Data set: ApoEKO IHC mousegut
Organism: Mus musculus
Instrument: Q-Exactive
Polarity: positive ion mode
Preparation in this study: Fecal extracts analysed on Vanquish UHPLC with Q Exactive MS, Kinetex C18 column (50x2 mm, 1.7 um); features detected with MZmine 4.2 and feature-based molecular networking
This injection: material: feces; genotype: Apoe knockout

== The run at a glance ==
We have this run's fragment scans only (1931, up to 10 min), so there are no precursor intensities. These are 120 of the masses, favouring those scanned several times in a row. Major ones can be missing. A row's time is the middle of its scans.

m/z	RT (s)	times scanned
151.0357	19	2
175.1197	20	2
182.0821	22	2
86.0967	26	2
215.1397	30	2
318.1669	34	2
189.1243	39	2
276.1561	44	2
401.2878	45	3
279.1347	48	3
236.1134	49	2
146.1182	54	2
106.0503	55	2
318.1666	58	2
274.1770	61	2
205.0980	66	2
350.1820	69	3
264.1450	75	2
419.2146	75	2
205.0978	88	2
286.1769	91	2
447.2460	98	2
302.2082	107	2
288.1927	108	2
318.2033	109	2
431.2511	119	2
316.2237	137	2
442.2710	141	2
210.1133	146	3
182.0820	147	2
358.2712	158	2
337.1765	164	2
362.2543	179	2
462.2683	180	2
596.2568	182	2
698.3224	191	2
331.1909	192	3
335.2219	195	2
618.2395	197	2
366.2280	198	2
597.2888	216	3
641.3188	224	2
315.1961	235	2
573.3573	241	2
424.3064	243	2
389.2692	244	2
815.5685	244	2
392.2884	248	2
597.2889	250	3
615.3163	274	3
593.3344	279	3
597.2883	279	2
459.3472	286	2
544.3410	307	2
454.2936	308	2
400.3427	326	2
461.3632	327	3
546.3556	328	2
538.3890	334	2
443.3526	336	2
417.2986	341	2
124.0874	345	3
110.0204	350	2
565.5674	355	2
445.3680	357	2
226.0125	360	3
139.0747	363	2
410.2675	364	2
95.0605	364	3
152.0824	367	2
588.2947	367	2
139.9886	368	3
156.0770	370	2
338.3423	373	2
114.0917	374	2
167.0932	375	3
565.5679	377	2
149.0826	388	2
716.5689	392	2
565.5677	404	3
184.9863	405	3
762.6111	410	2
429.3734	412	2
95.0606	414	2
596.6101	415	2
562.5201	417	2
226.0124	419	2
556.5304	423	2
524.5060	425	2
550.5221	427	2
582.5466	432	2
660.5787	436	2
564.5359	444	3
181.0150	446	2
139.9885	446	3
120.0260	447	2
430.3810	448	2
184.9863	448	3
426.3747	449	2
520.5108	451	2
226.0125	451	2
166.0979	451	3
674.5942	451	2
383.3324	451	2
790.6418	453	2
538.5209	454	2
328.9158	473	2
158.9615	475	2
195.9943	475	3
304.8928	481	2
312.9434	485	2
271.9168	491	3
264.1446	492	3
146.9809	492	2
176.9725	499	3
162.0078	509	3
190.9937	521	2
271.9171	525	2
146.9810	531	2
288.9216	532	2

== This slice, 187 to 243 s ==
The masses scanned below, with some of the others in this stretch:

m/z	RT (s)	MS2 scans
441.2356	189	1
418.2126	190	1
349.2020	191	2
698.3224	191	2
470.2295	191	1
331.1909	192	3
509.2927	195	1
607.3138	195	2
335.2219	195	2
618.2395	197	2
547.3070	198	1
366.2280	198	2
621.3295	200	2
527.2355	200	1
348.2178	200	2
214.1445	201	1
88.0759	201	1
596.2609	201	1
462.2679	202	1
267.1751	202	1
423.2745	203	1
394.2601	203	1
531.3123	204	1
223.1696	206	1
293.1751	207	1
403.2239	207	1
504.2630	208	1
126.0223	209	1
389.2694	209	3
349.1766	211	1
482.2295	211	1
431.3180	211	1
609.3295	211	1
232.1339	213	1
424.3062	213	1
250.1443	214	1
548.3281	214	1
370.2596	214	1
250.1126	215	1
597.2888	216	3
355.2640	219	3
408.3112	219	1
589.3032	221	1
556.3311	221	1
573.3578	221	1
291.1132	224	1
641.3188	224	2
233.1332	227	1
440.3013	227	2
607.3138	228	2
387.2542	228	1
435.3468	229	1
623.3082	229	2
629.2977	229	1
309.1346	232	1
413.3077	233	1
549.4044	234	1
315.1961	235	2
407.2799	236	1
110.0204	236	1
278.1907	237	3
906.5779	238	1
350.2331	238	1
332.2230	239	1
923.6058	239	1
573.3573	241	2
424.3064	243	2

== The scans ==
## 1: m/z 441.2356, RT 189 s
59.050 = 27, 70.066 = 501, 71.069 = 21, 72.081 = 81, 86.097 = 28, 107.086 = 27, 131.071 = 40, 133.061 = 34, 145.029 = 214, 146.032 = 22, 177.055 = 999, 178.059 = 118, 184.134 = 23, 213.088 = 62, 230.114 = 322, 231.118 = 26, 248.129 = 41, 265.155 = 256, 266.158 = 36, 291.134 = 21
Likely formula C20H32N4O7 ([M+H]+, ion C20H33N4O7+).
Peak formulas, by exact mass:
- 265.155 = C14H21N2O3+
- 248.129 = C14H18NO3+
- 230.114 = C9H16N3O4+
- 213.088 = C9H13N2O4+
- 177.055 = C10H9O3+
- 145.029 = C9H5O2+
- 72.081 = C4H10N+
- 70.066 = C4H8N+

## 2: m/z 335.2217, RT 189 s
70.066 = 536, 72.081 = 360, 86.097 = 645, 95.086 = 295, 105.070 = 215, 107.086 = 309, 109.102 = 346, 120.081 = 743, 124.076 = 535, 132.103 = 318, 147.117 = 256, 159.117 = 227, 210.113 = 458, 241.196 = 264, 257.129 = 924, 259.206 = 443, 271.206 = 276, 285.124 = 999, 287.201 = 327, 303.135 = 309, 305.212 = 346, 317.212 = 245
Losses from the precursor: H2O to 317.212, CH2O to 305.212, CH2O2 + H2O to 271.206. Small ions: 159.117 C12H15+, 147.117 C11H15+, 132.103 C6H14NO2+, 124.076 C7H10NO+, 120.081 C8H10N+, 109.102 C8H13+, 107.086 C8H11+, 105.070 C8H9+, 95.086 C7H11+, 86.097 C5H12N+, 72.081 C4H10N+, 70.066 C4H8N+. Commonly read as 120.081 (phenylalanine immonium), 86.097 (leucine or isoleucine immonium), 70.066 (proline immonium), though other structures fit.

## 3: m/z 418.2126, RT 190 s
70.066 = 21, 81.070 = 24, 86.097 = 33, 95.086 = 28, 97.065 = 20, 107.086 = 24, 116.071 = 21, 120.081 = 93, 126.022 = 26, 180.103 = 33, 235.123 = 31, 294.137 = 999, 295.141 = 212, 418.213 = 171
Small ions: 120.081 C8H10N+. Formula candidates: C25H28N3O3+, score 0.43.

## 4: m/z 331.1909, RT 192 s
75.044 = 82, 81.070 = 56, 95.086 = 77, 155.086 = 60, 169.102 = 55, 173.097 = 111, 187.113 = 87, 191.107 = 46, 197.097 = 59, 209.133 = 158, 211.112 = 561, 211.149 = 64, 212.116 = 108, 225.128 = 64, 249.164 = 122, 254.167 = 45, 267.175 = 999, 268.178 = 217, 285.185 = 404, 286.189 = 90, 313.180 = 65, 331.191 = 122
Ion formula C20H27O4+; adduct and structure open. Class: Prenol lipids.
Peak formulas, by exact mass:
- 331.191 = precursor
- 313.180 = C20H25O3+ (loss of H2O)
- 285.185 = C19H25O2+ (loss of CH2O2)
- 267.175 = C19H23O+ (loss of CH2O2 + H2O)
- 249.164 = C19H21+
- 225.128 = C16H17O+
- 211.149 = C16H19+
- 211.112 = C15H15O+
- 209.133 = C16H17+
- 197.097 = C14H13O+
- 191.107 = C12H15O2+
- 187.113 = C13H15O+
- 173.097 = C12H13O+
- 169.102 = C13H13+
- 155.086 = C12H11+
- 95.086 = C7H11+
- 81.070 = C6H9+
- 75.044 = C3H7O2+

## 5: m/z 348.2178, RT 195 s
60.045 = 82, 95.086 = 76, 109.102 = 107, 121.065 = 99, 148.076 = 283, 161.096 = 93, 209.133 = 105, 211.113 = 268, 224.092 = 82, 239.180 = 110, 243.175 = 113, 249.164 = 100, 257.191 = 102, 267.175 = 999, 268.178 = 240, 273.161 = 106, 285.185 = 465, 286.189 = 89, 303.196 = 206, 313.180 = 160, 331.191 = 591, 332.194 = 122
Ion formula C20H30NO4+; adduct and structure open.
Peak formulas, by exact mass:
- 331.191 = C20H27O4+ (loss of NH3)
- 313.180 = C20H25O3+ (loss of H2O + NH3)
- 303.196 = C19H27O3+ (loss of CH3NO)
- 285.185 = C19H25O2+ (loss of CH5NO2)
- 267.175 = C19H23O+
- 257.191 = C18H25O+ (loss of C2H5NO3)
- 249.164 = C19H21+
- 243.175 = C17H23O+
- 239.180 = C18H23+
- 224.092 = C11H14NO4+
- 161.096 = C11H13O+
- 121.065 = C8H9O+
- 109.102 = C8H13+
- 95.086 = C7H11+

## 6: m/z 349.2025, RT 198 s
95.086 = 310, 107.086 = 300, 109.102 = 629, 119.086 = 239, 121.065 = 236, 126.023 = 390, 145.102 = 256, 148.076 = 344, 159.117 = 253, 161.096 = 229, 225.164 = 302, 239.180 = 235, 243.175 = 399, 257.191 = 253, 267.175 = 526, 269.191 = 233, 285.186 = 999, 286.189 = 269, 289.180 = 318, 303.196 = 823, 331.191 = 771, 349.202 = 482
Likely formula C20H28O5 ([M+H]+, ion C20H29O5+).
Peak formulas, by exact mass:
- 349.202 = precursor
- 331.191 = C20H27O4+ (loss of H2O)
- 303.196 = C19H27O3+ (loss of CH2O2)
- 289.180 = C18H25O3+ (loss of C2H4O2)
- 285.186 = C19H25O2+ (loss of CH2O2 + H2O)
- 269.191 = C19H25O+ (loss of CH4O4)
- 267.175 = C19H23O+
- 257.191 = C18H25O+ (loss of C2H4O4)
- 243.175 = C17H23O+
- 239.180 = C18H23+
- 225.164 = C17H21+
- 161.096 = C11H13O+
- 159.117 = C12H15+
- 145.102 = C11H13+
- 121.065 = C8H9O+
- 119.086 = C9H11+
- 109.102 = C8H13+
- 107.086 = C8H11+
- 95.086 = C7H11+
Possible structures for C20H28O5 [M+H]+ (probability):
- 8% Gibberellin A53, C=C1CC23CC1(O)CCC2C1(C)CCCC(C)(C(=O)O)C1C3C(=O)O
- 3% C=C1CC(=O)C2C(C)(C(=O)O)CCCC2(C)C1CCC(C)=CC(=O)O
- 89% none of these

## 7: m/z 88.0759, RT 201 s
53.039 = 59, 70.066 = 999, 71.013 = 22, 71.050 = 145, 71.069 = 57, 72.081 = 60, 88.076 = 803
Likely formula C4H9NO ([M+H]+, ion C4H10NO+).
Peak formulas, by exact mass:
- 88.076 = precursor
- 71.050 = C4H7O+ (loss of NH3)
- 70.066 = C4H8N+ (loss of H2O)
- 53.039 = C4H5+ (loss of H2O + NH3)

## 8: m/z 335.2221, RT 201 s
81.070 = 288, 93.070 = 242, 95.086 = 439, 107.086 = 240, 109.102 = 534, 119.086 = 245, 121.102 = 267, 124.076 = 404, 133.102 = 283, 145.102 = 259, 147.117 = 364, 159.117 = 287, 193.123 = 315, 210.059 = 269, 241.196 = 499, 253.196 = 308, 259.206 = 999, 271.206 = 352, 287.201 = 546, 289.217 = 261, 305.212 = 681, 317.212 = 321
Ion formula C20H31O4+; adduct and structure open.
Peak formulas, by exact mass:
- 317.212 = C20H29O3+ (loss of H2O)
- 305.212 = C19H29O3+ (loss of CH2O)
- 289.217 = C19H29O2+ (loss of CH2O2)
- 287.201 = C19H27O2+ (loss of CH4O2)
- 271.206 = C19H27O+ (loss of CH2O2 + H2O)
- 259.206 = C18H27O+ (loss of C2H4O3)
- 253.196 = C19H25+
- 241.196 = C18H25+ (loss of C2H6O4)
- 193.123 = C12H17O2+
- 159.117 = C12H15+
- 147.117 = C11H15+
- 145.102 = C11H13+
- 133.102 = C10H13+
- 121.102 = C9H13+
- 119.086 = C9H11+
- 109.102 = C8H13+
- 107.086 = C8H11+
- 95.086 = C7H11+
- 93.070 = C7H9+
- 81.070 = C6H9+

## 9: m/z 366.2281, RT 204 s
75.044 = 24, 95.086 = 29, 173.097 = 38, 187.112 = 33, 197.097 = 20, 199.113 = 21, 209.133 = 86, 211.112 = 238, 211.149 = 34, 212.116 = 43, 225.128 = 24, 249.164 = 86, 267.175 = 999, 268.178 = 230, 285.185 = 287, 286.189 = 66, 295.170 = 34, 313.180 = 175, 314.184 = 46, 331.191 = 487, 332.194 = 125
Likely formula C20H28O5 ([M+NH4]+, ion C20H32NO5+). Class: Prenol lipids.
Peak formulas, by exact mass:
- 331.191 = C20H27O4+ (loss of H2O + NH3)
- 313.180 = C20H25O3+ (loss of 2 H2O + NH3)
- 285.185 = C19H25O2+
- 267.175 = C19H23O+
- 249.164 = C19H21+

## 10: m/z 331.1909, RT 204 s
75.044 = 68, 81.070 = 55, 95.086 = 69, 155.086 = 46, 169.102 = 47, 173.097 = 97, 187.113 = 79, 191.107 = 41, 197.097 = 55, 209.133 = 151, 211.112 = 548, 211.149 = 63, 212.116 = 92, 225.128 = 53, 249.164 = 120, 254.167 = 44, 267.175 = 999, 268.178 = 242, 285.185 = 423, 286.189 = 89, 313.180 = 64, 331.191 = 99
Elutes with scan 6, and the two masses fit one molecule, C20H28O5, as [M+H]+ there and [M+H-H2O]+ here. The ion is then C20H27O4+.
Peak formulas, by exact mass:
- 331.191 = precursor
- 313.180 = C20H25O3+ (loss of H2O)
- 285.185 = C19H25O2+ (loss of CH2O2)
- 267.175 = C19H23O+ (loss of CH2O2 + H2O)
- 249.164 = C19H21+
- 225.128 = C16H17O+
- 211.149 = C16H19+
- 211.112 = C15H15O+
- 209.133 = C16H17+
- 197.097 = C14H13O+
- 191.107 = C12H15O2+
- 187.113 = C13H15O+
- 173.097 = C12H13O+
- 169.102 = C13H13+
- 155.086 = C12H11+
- 95.086 = C7H11+
- 81.070 = C6H9+
- 75.044 = C3H7O2+

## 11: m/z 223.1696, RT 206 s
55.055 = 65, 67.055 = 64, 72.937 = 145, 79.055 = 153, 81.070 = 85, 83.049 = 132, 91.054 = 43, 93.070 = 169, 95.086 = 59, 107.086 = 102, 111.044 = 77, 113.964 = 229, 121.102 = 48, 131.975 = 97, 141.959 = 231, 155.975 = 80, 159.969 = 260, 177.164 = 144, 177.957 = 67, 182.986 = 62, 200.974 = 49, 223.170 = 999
Best ion formula, uncertain: C14H23O2+. This scan alone may not settle the call.

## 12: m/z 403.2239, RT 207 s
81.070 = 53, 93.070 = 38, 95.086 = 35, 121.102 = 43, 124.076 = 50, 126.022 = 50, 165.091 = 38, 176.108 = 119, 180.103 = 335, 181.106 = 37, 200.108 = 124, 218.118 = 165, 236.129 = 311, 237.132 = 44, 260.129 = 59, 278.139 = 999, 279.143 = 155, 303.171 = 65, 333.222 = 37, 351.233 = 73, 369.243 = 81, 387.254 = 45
Best ion formula, uncertain: C22H31N2O5+. This ion alone may not settle the call.
Peak formulas, by exact mass:
- 303.171 = C17H23N2O3+
- 278.139 = C15H20NO4+
- 260.129 = C15H18NO3+
- 236.129 = C13H18NO3+
- 218.118 = C13H16NO2+
- 200.108 = C13H14NO+
- 180.103 = C10H14NO2+
- 176.108 = C11H14NO+
- 124.076 = C7H10NO+
- 121.102 = C9H13+
- 81.070 = C6H9+

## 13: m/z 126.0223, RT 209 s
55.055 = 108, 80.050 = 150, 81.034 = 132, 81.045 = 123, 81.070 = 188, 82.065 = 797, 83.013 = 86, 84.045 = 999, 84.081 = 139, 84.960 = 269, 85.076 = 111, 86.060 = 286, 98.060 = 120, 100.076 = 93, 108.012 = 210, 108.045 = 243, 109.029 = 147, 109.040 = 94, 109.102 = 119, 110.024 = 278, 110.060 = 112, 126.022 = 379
Ion formula C2H8NO3S+; adduct and structure open. May be an in-source fragment. Much of the strong signal is not assigned to this ion.

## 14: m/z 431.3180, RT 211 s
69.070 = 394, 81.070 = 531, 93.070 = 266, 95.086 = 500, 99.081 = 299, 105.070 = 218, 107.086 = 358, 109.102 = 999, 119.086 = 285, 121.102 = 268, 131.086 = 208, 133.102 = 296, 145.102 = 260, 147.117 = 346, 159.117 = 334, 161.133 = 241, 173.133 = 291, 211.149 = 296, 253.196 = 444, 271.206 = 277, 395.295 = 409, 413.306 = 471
Ion formula C27H43O4+; adduct and structure open. Class: Steroids and steroid derivatives.
Peak formulas, by exact mass:
- 413.306 = C27H41O3+ (loss of H2O)
- 395.295 = C27H39O2+ (loss of 2 H2O)
- 271.206 = C19H27O+
- 253.196 = C19H25+
- 211.149 = C16H19+
- 173.133 = C13H17+
- 161.133 = C12H17+
- 159.117 = C12H15+
- 147.117 = C11H15+
- 145.102 = C11H13+
- 133.102 = C10H13+
- 131.086 = C10H11+
- 121.102 = C9H13+
- 119.086 = C9H11+
- 109.102 = C8H13+
- 107.086 = C8H11+
- 105.070 = C8H9+
- 99.081 = C6H11O+
- 95.086 = C7H11+
- 93.070 = C7H9+
- 81.070 = C6H9+
- 69.070 = C5H9+

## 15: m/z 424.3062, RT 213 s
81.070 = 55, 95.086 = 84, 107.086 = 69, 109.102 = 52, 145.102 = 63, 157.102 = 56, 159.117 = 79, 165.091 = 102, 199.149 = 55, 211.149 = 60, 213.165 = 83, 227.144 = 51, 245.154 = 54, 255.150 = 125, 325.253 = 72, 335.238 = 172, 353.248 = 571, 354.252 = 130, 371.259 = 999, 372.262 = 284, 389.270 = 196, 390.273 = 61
Likely 3-alpha-7-beta-12-keto, CC(CCC(=O)O)C1CCC2C3C(O)CC4CC(O)CCC4(C)C3CC(=O)C12C or a close isomer (C24H38O5, [M+NH4]+). Class: Steroids and steroid derivatives.
Peak formulas, by exact mass:
- 389.270 = C24H37O4+ (loss of H2O + NH3)
- 371.259 = C24H35O3+ (loss of 2 H2O + NH3)
- 353.248 = C24H33O2+
- 335.238 = C24H31O+
- 325.253 = C23H33O+
- 227.144 = C16H19O+
- 213.165 = C16H21+
- 211.149 = C16H19+
- 199.149 = C15H19+
- 165.091 = C10H13O2+
- 159.117 = C12H15+
- 157.102 = C12H13+
- 145.102 = C11H13+
- 109.102 = C8H13+
- 107.086 = C8H11+
- 95.086 = C7H11+
- 81.070 = C6H9+
Possible structures for C24H38O5 [M+NH4]+ (probability):
- 47% 3-alpha-7-beta-12-keto, CC(CCC(=O)O)C1CCC2C3C(O)CC4CC(O)CCC4(C)C3CC(=O)C12C
- 5% CC(CCC(=O)O)C1CCC2C3C(=O)C(O)C4CC(O)CCC4(C)C3CCC12C
- 4% 3alpha,12beta-Dihydroxy-11-oxo-5beta-cholan-24-oic Acid, CC(CCC(=O)O)C1CCC2C3CCC4CC(O)CCC4(C)C3C(=O)C(O)C12C
- 3% CC(CCC(=O)O)C1CCC2C3OC(=O)CC4CC(O)CCC4(C)C3CCC12C
- 3% CC(CCC(=O)O)C1CC(=O)C2C3CCC4CC(O)CCC4(C)C3CC(O)C12C
- 38% none of these

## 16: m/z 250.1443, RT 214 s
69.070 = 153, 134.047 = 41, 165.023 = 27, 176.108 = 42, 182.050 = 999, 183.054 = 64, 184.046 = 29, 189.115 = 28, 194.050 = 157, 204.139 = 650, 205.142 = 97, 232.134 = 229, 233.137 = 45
Ion formula C14H20NO3+; adduct and structure open.

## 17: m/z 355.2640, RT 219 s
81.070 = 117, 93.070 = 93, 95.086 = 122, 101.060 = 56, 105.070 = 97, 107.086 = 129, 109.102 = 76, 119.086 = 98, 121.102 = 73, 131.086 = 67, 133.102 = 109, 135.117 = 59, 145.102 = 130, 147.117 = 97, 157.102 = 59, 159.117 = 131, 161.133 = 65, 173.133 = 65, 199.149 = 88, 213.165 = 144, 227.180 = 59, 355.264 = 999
Ion formula C24H35O2+; adduct and structure open. Class: Steroids and steroid derivatives. May be an in-source fragment.
Peak formulas, by exact mass:
- 355.264 = precursor
- 227.180 = C17H23+
- 213.165 = C16H21+
- 199.149 = C15H19+
- 173.133 = C13H17+
- 161.133 = C12H17+
- 159.117 = C12H15+
- 157.102 = C12H13+
- 147.117 = C11H15+
- 145.102 = C11H13+
- 135.117 = C10H15+
- 133.102 = C10H13+
- 131.086 = C10H11+
- 121.102 = C9H13+
- 119.086 = C9H11+
- 109.102 = C8H13+
- 107.086 = C8H11+
- 105.070 = C8H9+
- 101.060 = C5H9O2+
- 95.086 = C7H11+
- 93.070 = C7H9+
- 81.070 = C6H9+

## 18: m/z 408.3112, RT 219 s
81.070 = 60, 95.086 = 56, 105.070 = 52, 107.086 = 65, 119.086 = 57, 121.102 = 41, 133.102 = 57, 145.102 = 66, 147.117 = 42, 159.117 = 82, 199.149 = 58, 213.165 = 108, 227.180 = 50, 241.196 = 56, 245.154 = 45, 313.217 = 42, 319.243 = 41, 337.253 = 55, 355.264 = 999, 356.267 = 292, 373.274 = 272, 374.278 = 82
Tentatively 7alpha-hydroxy-3-oxo-5beta-cholan-24-oate, CC(CCC(=O)O)C1CCC2C3C(O)CC4CC(=O)CCC4(C)C3CCC12C or a related isomer (C24H38O4, [M+NH4]+). Class: Steroids and steroid derivatives.
Peak formulas, by exact mass:
- 373.274 = C24H37O3+ (loss of H2O + NH3)
- 355.264 = C24H35O2+ (loss of 2 H2O + NH3)
- 337.253 = C24H33O+
- 319.243 = C24H31+
- 313.217 = C21H29O2+
- 213.165 = C16H21+
- 199.149 = C15H19+
- 159.117 = C12H15+
- 147.117 = C11H15+
- 145.102 = C11H13+
- 133.102 = C10H13+
- 121.102 = C9H13+
- 119.086 = C9H11+
- 107.086 = C8H11+
- 105.070 = C8H9+
- 95.086 = C7H11+
- 81.070 = C6H9+

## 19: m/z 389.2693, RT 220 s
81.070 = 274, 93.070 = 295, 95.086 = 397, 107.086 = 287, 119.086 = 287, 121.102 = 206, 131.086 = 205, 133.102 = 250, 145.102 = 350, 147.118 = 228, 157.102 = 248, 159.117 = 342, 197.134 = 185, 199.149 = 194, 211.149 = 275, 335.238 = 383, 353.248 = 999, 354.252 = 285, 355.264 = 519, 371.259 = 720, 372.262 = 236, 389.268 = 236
Elutes with scan 15, and together they fit one molecule, C24H38O5, as [M+NH4]+ there and [M+H-H2O]+ here. So this ion is probably C24H37O4+.
Peak formulas, by exact mass:
- 389.268 = precursor
- 371.259 = C24H35O3+ (loss of H2O)
- 353.248 = C24H33O2+ (loss of 2 H2O)
- 335.238 = C24H31O+ (loss of 3 H2O)
- 211.149 = C16H19+
- 199.149 = C15H19+
- 197.134 = C15H17+
- 159.117 = C12H15+
- 157.102 = C12H13+
- 147.118 = C11H15+
- 145.102 = C11H13+
- 133.102 = C10H13+
- 131.086 = C10H11+
- 121.102 = C9H13+
- 119.086 = C9H11+
- 107.086 = C8H11+
- 95.086 = C7H11+
- 93.070 = C7H9+
- 81.070 = C6H9+

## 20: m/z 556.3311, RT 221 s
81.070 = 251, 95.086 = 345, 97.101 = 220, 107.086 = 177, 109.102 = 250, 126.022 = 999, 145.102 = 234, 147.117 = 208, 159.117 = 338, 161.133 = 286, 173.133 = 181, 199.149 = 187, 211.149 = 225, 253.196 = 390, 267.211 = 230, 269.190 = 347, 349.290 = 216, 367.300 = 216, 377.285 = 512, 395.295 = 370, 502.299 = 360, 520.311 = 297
Likely formula C29H49NO7S ([M+H]+, ion C29H50NO7S+). Class: Steroids and steroid derivatives.
Peak formulas, by exact mass:
- 520.311 = C29H46NO5S+ (loss of 2 H2O)
- 502.299 = C29H44NO4S+ (loss of 3 H2O)
- 395.295 = C27H39O2+
- 377.285 = C27H37O+
- 367.300 = C26H39O+
- 349.290 = C26H37+
- 269.190 = C19H25O+
- 267.211 = C20H27+
- 253.196 = C19H25+
- 211.149 = C16H19+
- 199.149 = C15H19+
- 173.133 = C13H17+
- 161.133 = C12H17+
- 159.117 = C12H15+
- 147.117 = C11H15+
- 145.102 = C11H13+
- 126.022 = C2H8NO3S+
- 109.102 = C8H13+
- 107.086 = C8H11+
- 97.101 = C7H13+
- 95.086 = C7H11+
- 81.070 = C6H9+

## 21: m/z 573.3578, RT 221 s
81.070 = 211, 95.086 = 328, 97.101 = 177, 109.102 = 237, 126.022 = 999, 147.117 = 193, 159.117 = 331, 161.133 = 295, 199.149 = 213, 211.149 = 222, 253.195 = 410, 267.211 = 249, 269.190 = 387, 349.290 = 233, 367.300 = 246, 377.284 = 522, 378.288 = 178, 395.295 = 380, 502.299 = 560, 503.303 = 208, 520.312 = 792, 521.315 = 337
Comes out with scan 20, and together they fit one molecule, C29H49NO7S, as [M+H]+ there and [M+NH4]+ here. The ion is then C29H53N2O7S+.
Peak formulas, by exact mass:
- 520.312 = C29H46NO5S+ (loss of 2 H2O + NH3)
- 502.299 = C29H44NO4S+
- 367.300 = C26H39O+
- 269.190 = C19H25O+
- 267.211 = C20H27+
- 253.195 = C19H25+
- 211.149 = C16H19+
- 199.149 = C15H19+
- 161.133 = C12H17+
- 159.117 = C12H15+
- 147.117 = C11H15+
- 126.022 = C2H8NO3S+
- 109.102 = C8H13+
- 97.101 = C7H13+
- 95.086 = C7H11+
- 81.070 = C6H9+

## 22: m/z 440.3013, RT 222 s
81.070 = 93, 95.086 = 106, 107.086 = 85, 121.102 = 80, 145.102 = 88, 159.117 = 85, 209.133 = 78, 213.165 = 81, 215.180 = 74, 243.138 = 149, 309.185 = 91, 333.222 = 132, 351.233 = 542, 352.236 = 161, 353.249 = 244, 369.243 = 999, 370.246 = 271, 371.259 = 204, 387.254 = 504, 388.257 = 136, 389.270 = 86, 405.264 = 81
Likely formula C24H38O6 ([M+NH4]+, ion C24H42NO6+). Class: Steroids and steroid derivatives.
Peak formulas, by exact mass:
- 405.264 = C24H37O5+ (loss of H2O + NH3)
- 387.254 = C24H35O4+ (loss of 2 H2O + NH3)
- 369.243 = C24H33O3+
- 351.233 = C24H31O2+
- 309.185 = C21H25O2+
- 215.180 = C16H23+
- 213.165 = C16H21+
- 209.133 = C16H17+
- 159.117 = C12H15+
- 145.102 = C11H13+
- 121.102 = C9H13+
- 107.086 = C8H11+
- 95.086 = C7H11+
- 81.070 = C6H9+
Possible structures for C24H38O6 [M+NH4]+ (probability):
- 8% CC(CCC(=O)O)C1CCC2C3C(=O)C(O)C4CC(O)CCC4(C)C3CC(O)C12C
- 5% CC(CCC(=O)O)C1CCC2C3C(O)CC4CC(O)CCC4(C)C3C(O)C(=O)C12C
- 87% none of these

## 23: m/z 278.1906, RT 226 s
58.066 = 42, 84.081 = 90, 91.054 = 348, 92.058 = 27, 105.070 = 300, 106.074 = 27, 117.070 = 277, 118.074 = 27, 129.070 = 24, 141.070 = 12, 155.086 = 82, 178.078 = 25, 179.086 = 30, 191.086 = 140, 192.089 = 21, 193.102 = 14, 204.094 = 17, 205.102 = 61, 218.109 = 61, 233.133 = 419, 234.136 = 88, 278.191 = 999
Level 2: Amitriptyline | C20H23N | [M+H]+ | CN(C)CCC=C1c2ccccc2CCc2ccccc21. Class: Benzenoids / Dibenzocycloheptenes.
Peak formulas, by exact mass:
- 278.191 = precursor
- 233.133 = C18H17+ (loss of C2H7N)
- 218.109 = C17H14+•
- 205.102 = C16H13+ from *C=C1c2ccccc2CCc2ccccc21
- 193.102 = C15H13+ (loss of C5H11N)
- 191.086 = C15H11+ (loss of C5H13N)
- 179.086 = C14H11+ (loss of C6H13N)
- 155.086 = C12H11+
- 141.070 = C11H9+
- 129.070 = C10H9+
- 117.070 = C9H9+
- 105.070 = C8H9+
- 91.054 = C7H7+ benzyl/tropylium
- 84.081 = C5H10N+
- 58.066 = C3H8N+ dimethyliminium

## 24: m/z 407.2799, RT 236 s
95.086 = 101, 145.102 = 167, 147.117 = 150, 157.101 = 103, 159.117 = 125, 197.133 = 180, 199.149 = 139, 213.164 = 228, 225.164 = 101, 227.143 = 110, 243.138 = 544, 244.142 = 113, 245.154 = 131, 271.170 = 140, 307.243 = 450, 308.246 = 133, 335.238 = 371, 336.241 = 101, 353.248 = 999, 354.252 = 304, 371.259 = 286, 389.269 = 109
C24H38O5, seen as [M+H]+. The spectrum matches 3-alpha-7-beta-12-keto, OC1CCC2(C)C(C1)CC(O)C1C2CC(=O)C2(C)C(C(C)CCC(=O)O)CCC12 (MSI level 2).
Peak formulas, by exact mass:
- 389.269 = C24H37O4+ (loss of H2O)
- 371.259 = C24H35O3+ (loss of 2 H2O)
- 353.248 = C24H33O2+ (loss of 3 H2O)
- 335.238 = C24H31O+
- 307.243 = C23H31+
- 245.154 = C16H21O2+
- 213.164 = C16H21+
- 199.149 = C15H19+
- 197.133 = C15H17+
- 159.117 = C12H15+
- 157.101 = C12H13+
- 147.117 = C11H15+
- 145.102 = C11H13+
- 95.086 = C7H11+

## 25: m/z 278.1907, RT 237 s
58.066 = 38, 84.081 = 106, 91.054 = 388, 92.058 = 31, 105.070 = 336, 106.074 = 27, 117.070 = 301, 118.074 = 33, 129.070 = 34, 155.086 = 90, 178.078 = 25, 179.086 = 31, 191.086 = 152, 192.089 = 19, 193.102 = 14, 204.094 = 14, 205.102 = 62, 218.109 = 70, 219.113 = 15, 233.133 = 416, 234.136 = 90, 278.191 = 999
Putatively Amitriptyline (C20H23N, [M+H]+): CN(C)CCC=C1c2ccccc2CCc2ccccc21. Class: Benzenoids > Dibenzocycloheptenes.
Peak formulas, by exact mass:
- 278.191 = precursor
- 233.133 = C18H17+ (loss of C2H7N)
- 218.109 = C17H14+•
- 205.102 = C16H13+ from *C=C1c2ccccc2CCc2ccccc21
- 193.102 = C15H13+ (loss of C5H11N)
- 191.086 = C15H11+ (loss of C5H13N)
- 179.086 = C14H11+ (loss of C6H13N)
- 155.086 = C12H11+
- 129.070 = C10H9+
- 117.070 = C9H9+
- 105.070 = C8H9+
- 91.054 = C7H7+ benzyl/tropylium
- 84.081 = C5H10N+
- 58.066 = C3H8N+ dimethyliminium

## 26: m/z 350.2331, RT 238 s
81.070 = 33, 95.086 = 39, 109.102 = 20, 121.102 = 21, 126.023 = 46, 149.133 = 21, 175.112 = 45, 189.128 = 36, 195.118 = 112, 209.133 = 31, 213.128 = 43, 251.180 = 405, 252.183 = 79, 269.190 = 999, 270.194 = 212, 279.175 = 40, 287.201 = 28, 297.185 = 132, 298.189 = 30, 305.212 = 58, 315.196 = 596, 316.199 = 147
Tentatively CC(C)(O)c1ccc2c(c1)C(O)CC1C(C)(C(=O)O)CCCC21C or a related isomer (C20H28O4, [M+NH4]+).
Peak formulas, by exact mass:
- 315.196 = C20H27O3+ (loss of H2O + NH3)
- 305.212 = C19H29O3+ (loss of CH3NO)
- 297.185 = C20H25O2+ (loss of 2 H2O + NH3)
- 269.190 = C19H25O+
- 251.180 = C19H23+
- 175.112 = C12H15O+
Possible structures for C20H28O4 [M+NH4]+ (probability):
- 28% CC(C)(O)c1ccc2c(c1)C(O)CC1C(C)(C(=O)O)CCCC21C
- 12% CC(CO)c1ccc2c(c1)C(O)CC1C(C)(C(=O)O)CCCC21C
- 5% 1beta,7beta-Dihydroxydehydroabietic acid, CC(C)c1ccc2c(c1)C(O)CC1C(C)(C(=O)O)CCC(O)C21C
- 3% CC(C)(O)c1ccc2c(c1)CCC1C(C)(C(=O)O)CCC(O)C21C
- 3% CC(O)(CO)c1ccc2c(c1)CCC1C(C)(C(=O)O)CCCC21C
- 49% none of these

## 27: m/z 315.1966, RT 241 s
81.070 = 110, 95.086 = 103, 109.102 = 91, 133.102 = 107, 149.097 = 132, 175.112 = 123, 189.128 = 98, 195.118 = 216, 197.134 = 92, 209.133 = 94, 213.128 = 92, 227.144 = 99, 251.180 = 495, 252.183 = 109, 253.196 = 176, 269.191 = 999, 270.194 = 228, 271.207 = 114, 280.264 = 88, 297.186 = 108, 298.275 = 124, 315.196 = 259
Elutes with scan 26, and together they fit one molecule, C20H28O4, as [M+NH4]+ there and [M+H-H2O]+ here. That would make the ion C20H27O3+.
Peak formulas, by exact mass:
- 315.196 = precursor
- 297.186 = C20H25O2+ (loss of H2O)
- 271.207 = C19H27O+ (loss of CO2)
- 269.191 = C19H25O+ (loss of CH2O2)
- 253.196 = C19H25+ (loss of CH2O3)
- 251.180 = C19H23+ (loss of CH2O2 + H2O)
- 227.144 = C16H19O+ (loss of C4H8O2)
- 213.128 = C15H17O+
- 209.133 = C16H17+
- 197.134 = C15H17+
- 195.118 = C15H15+
- 189.128 = C13H17O+
- 175.112 = C12H15O+
- 149.097 = C10H13O+
- 133.102 = C10H13+
- 109.102 = C8H13+
- 95.086 = C7H11+
- 81.070 = C6H9+

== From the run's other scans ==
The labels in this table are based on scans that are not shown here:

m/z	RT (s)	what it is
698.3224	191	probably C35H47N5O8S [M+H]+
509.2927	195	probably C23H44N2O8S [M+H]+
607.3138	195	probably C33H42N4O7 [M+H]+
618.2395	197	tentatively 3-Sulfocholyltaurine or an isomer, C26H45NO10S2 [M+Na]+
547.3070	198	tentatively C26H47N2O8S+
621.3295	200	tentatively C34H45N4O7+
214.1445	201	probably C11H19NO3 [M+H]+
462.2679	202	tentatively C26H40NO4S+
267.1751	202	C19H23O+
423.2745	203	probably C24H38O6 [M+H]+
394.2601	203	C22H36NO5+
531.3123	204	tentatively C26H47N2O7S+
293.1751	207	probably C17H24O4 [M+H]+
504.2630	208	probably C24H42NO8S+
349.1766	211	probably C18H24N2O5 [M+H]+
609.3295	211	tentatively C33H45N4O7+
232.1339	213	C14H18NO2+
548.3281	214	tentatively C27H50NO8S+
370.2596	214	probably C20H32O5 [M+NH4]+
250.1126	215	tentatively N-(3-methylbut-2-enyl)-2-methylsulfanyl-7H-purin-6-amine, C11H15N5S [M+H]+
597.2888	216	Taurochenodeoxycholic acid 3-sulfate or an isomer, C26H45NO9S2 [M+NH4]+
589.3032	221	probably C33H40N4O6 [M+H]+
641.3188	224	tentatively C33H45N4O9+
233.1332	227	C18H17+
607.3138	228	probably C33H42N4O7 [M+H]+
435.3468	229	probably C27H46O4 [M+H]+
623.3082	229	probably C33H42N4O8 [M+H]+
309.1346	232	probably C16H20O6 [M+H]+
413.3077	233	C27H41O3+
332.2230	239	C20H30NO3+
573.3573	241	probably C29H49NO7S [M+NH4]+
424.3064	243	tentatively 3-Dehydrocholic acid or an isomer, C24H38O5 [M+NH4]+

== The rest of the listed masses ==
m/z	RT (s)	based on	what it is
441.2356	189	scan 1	probably C20H32N4O7 [M+H]+
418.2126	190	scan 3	unknown
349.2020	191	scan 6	probably C20H28O5 [M+H]+
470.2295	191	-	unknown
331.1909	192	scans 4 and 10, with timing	probably [M+H-H2O]+ of the molecule that gives 349.2020 (C20H28O5)
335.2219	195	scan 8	C20H31O4+
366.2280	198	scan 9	probably C20H28O5 [M+NH4]+
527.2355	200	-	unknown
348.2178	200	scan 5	C20H30NO4+
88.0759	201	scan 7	probably C4H9NO [M+H]+
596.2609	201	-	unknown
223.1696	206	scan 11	tentatively C14H23O2+
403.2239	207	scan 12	tentatively C22H31N2O5+
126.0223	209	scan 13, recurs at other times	probably C2H8NO3S+ (the spectrum may be mixed) (perhaps background, or a peak's tail)
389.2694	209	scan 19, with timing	probably [M+H-H2O]+ of the molecule that gives 424.3062 (likely 3-alpha-7-beta-12-keto or an isomer)
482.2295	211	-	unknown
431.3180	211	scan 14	C27H43O4+
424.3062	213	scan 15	likely 3-alpha-7-beta-12-keto or an isomer, C24H38O5 [M+NH4]+
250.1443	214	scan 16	probably C14H20NO3+
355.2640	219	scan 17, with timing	probably [M+H-2H2O]+ of the molecule that gives 408.3112 (tentatively 7alpha-hydroxy-3-oxo-5beta-cholan-24-oate or an isomer)
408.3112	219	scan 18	tentatively 7alpha-hydroxy-3-oxo-5beta-cholan-24-oate or an isomer, C24H38O4 [M+NH4]+
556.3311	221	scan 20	probably C29H49NO7S [M+H]+
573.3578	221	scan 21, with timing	probably [M+NH4]+ of the molecule that gives 556.3311 (C29H49NO7S)
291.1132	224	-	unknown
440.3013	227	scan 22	probably C24H38O6 [M+NH4]+
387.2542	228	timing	probably [M+H-2H2O]+ of the molecule that gives 440.3013 (C24H38O6)
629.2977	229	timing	probably [M+Na]+ of the molecule that gives 607.3138 (C33H42N4O7)
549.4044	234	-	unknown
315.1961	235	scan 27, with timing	probably [M+H-H2O]+ of the molecule that gives 350.2331 (C20H28O4)
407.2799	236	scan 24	putatively 3-alpha-7-beta-12-keto, C24H38O5 [M+H]+
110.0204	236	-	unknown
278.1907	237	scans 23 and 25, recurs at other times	putatively Amitriptyline, C20H23N [M+H]+ (perhaps background, or a peak's tail)
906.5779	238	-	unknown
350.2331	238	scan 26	tentatively CC(C)(O)c1ccc2c(c1)C(O)CC1C(C)(C(=O)O)CCCC21C or an isomer, C20H28O4 [M+NH4]+
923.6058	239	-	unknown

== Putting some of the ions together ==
- At 191 s, 2 masses probably come from one molecule, C20H28O5: 349.2020 [M+H]+ and 331.1909 [M+H-H2O]+.
- At 213 s, 2 masses probably come from one molecule, likely 3-alpha-7-beta-12-keto or an isomer (C24H38O5): 424.3062 [M+NH4]+ and 389.2694 [M+H-H2O]+.
- At 219 s, 2 masses probably come from one molecule, tentatively 7alpha-hydroxy-3-oxo-5beta-cholan-24-oate or an isomer (C24H38O4): 408.3112 [M+NH4]+ and 355.2640 [M+H-2H2O]+.
- At 221 s, 2 masses probably come from one molecule, C29H49NO7S: 556.3311 [M+H]+ and 573.3578 [M+NH4]+.
- At 227 s, 2 masses probably come from one molecule, C24H38O6: 440.3013 [M+NH4]+ and 387.2542 [M+H-2H2O]+.
- At 228 s, 2 masses probably come from one molecule, C33H42N4O7: 607.3138 [M+H]+ and 629.2977 [M+Na]+.
- At 238 s, 2 masses probably come from one molecule, tentatively CC(C)(O)c1ccc2c(c1)C(O)CC1C(C)(C(=O)O)CCCC21C or an isomer (C20H28O4): 350.2331 [M+NH4]+ and 315.1961 [M+H-H2O]+.